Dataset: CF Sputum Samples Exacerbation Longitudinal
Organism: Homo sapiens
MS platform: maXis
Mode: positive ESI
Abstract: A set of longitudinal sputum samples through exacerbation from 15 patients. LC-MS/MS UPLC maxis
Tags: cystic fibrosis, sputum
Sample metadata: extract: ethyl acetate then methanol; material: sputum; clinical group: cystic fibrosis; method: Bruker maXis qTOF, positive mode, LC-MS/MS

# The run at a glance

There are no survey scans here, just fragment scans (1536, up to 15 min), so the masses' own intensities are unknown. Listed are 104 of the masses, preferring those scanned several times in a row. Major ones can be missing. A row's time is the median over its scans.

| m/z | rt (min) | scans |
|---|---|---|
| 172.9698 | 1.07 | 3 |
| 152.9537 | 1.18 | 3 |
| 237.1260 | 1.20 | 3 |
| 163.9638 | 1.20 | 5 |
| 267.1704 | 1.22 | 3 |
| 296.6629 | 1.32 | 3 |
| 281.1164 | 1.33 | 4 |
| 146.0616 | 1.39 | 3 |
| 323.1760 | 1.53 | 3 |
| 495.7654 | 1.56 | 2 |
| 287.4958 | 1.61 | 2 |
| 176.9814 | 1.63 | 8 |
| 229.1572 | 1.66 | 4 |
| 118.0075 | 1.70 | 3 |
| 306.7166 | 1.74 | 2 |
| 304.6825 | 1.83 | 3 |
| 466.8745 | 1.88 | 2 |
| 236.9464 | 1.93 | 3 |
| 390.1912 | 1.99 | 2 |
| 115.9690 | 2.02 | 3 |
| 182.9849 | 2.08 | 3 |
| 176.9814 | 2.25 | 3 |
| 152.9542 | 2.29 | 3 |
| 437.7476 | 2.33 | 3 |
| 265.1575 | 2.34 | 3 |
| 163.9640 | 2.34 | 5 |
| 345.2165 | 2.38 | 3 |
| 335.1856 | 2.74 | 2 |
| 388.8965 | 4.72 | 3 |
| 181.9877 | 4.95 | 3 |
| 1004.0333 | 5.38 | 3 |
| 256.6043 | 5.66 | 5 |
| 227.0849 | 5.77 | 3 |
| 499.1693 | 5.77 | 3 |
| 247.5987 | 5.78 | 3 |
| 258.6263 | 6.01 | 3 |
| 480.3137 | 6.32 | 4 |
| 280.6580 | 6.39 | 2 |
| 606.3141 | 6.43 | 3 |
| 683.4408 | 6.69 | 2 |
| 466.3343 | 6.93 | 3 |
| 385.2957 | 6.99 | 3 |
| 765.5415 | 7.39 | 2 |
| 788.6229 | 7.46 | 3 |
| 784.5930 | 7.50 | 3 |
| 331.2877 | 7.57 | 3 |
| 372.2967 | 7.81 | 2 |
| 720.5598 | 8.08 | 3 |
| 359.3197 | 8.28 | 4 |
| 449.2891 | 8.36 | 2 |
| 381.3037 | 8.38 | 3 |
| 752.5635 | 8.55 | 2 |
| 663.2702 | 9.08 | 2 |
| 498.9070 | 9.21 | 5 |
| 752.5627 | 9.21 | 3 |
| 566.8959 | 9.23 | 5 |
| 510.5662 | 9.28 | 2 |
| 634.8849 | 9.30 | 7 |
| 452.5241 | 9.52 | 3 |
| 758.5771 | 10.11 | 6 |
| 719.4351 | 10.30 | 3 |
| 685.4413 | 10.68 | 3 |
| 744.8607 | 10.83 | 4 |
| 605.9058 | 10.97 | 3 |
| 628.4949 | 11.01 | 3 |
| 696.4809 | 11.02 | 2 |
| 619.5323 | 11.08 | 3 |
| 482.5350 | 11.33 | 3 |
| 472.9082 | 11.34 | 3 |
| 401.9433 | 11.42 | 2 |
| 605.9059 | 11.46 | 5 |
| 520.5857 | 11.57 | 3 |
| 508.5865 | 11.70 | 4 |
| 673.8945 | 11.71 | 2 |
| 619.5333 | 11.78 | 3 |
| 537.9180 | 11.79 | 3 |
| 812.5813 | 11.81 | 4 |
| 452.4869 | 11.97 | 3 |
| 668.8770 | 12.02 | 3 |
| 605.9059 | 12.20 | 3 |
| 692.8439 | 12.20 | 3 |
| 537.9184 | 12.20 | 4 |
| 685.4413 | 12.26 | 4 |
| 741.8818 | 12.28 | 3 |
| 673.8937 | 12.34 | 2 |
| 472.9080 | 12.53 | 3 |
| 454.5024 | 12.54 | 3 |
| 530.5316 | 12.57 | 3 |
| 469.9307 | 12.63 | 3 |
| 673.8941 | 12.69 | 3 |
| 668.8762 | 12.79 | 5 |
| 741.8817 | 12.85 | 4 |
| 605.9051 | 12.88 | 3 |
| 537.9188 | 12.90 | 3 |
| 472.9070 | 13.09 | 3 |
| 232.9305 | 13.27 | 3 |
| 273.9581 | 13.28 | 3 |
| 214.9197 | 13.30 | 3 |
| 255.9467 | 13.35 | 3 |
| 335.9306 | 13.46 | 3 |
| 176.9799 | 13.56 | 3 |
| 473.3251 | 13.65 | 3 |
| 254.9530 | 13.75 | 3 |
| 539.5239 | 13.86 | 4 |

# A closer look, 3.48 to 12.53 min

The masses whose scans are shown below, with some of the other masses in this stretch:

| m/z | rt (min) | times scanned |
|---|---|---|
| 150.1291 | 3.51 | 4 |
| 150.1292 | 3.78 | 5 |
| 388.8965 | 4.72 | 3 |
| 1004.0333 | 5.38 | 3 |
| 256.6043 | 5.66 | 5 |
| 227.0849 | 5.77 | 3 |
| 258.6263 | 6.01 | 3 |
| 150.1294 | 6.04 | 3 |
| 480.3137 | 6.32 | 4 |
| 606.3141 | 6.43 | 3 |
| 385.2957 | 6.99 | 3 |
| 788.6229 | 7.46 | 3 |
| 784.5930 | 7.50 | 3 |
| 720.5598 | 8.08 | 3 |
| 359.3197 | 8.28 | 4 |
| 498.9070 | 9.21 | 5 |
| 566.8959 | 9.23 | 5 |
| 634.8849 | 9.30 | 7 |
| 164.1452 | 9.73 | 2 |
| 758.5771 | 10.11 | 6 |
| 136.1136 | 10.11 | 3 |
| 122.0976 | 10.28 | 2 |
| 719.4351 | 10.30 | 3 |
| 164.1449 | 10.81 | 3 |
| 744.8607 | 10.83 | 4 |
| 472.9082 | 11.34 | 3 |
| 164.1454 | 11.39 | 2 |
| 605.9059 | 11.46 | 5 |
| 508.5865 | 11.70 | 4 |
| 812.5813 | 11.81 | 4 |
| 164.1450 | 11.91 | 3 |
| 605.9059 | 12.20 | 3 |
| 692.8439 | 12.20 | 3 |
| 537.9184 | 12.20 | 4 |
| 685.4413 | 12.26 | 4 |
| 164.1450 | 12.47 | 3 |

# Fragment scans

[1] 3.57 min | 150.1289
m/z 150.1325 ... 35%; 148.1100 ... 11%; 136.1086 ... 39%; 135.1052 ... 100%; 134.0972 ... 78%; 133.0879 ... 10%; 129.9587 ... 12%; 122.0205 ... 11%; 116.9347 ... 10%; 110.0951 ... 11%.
The ion is C10H16N+. Likely class: Pyridines and derivatives.

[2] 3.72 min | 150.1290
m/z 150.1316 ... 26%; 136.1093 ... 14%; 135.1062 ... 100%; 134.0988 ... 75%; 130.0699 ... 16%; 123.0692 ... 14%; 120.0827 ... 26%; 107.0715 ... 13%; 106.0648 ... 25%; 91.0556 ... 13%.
The ion is C10H16N+. Likely class: Pyridines and derivatives.

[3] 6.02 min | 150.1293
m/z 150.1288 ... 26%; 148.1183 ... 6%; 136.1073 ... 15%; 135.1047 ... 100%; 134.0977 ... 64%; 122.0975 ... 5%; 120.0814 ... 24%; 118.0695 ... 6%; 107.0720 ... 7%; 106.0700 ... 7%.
The ion is C10H16N+. Likely class: Pyridines and derivatives.

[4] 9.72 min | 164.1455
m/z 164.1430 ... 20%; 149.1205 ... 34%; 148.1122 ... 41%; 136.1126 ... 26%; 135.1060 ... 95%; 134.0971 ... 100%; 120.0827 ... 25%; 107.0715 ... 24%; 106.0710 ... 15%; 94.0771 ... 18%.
C11H18N+; most likely C11H17N as [M+H]+. No structure assigned.

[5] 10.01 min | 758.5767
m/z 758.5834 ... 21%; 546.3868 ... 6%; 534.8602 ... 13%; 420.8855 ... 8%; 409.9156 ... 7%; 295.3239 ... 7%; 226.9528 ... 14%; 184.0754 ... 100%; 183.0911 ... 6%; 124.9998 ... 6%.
[M+H]+ of PC 34:2, C42H80NO8P.

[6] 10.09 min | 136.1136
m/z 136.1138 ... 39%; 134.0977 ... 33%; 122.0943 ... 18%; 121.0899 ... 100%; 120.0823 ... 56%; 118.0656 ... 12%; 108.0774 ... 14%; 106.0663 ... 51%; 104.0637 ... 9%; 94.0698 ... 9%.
The ion is C9H14N+. Likely class: Pyridines and derivatives.

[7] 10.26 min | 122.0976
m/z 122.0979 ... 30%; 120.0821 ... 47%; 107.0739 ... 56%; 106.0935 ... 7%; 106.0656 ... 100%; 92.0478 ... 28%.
C8H12N+; most likely C8H11N as [M+H]+. No structure assigned. Likely class: Pyridines and derivatives.
Chance of each structure for C8H11N [M+H]+: 2,4,6-Trimethylpyridine, Cc1cc(C)nc(C)c1 38%; 2,3,6-trimethylpyridine, Cc1ccc(C)c(C)n1 4%; other 58%

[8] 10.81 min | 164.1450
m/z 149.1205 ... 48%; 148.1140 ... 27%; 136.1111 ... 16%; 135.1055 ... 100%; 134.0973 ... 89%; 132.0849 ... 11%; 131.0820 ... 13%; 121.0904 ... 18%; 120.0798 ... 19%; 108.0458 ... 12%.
C11H18N+; most likely C11H17N as [M+H]+. No structure assigned. Likely class: Pyridines and derivatives.

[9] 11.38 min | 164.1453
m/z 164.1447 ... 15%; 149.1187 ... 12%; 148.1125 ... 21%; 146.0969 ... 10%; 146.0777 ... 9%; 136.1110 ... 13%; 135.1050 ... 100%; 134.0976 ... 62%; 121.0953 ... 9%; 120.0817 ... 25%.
C11H18N+; most likely C11H17N as [M+H]+. No structure assigned.

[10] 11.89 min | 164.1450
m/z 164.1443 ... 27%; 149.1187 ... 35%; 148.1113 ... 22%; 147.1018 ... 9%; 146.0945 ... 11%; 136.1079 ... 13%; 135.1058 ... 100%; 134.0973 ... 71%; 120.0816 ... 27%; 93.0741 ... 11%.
C11H18N+; most likely C11H17N as [M+H]+. No structure assigned. Likely class: Pyridines and derivatives.

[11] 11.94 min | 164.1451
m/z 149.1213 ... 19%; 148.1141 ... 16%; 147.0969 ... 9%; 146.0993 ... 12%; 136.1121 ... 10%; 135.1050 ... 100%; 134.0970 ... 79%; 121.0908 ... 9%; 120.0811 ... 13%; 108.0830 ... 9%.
C11H18N+; most likely C11H17N as [M+H]+. No structure assigned.

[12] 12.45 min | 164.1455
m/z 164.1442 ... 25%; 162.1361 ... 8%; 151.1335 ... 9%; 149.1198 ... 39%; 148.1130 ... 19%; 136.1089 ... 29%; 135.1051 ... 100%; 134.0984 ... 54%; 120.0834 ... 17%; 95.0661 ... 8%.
C11H18N+; most likely C11H17N as [M+H]+. No structure assigned.

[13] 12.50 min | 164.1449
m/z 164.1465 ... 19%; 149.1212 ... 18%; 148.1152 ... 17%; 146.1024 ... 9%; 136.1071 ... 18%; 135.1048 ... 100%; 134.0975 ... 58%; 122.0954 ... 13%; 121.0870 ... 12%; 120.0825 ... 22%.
C11H18N+; most likely C11H17N as [M+H]+. No structure assigned. Likely class: Pyridines and derivatives.

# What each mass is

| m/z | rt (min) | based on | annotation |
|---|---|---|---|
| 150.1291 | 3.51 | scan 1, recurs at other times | C10H16N+ (perhaps background, or a peak's tail) |
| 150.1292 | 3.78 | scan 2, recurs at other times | C10H16N+ (perhaps background, or a peak's tail) |
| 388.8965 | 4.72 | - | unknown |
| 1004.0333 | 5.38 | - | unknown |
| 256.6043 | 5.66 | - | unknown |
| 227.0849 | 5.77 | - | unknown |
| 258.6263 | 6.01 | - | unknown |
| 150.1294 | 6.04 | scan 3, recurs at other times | C10H16N+ (perhaps background, or a peak's tail) |
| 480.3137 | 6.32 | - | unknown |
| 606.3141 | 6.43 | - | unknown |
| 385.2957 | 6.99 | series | probably an ethoxylated polymer, in a series with steps of C2H4O |
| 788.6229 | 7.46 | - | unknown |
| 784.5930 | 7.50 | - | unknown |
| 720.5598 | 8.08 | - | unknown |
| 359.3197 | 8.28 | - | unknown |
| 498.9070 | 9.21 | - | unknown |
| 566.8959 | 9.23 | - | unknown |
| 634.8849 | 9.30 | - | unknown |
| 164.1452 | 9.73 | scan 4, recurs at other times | probably C11H17N [M+H]+ (perhaps background, or a peak's tail) |
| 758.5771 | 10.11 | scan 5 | PC 34:2, C42H80NO8P [M+H]+ |
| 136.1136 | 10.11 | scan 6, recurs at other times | C9H14N+ (perhaps background, or a peak's tail) |
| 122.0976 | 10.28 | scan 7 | probably C8H11N [M+H]+ |
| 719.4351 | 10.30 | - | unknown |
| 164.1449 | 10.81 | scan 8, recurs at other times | probably C11H17N [M+H]+ (perhaps background, or a peak's tail) |
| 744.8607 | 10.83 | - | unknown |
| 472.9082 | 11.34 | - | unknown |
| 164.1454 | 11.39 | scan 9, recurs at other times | probably C11H17N [M+H]+ (perhaps background, or a peak's tail) |
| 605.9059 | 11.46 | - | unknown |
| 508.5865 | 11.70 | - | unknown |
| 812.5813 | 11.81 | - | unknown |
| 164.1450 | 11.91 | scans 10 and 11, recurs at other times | probably C11H17N [M+H]+ (perhaps background, or a peak's tail) |
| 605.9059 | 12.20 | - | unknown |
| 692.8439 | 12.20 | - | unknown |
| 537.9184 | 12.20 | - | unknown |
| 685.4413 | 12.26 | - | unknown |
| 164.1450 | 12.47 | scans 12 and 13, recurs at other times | probably C11H17N [M+H]+ (perhaps background, or a peak's tail) |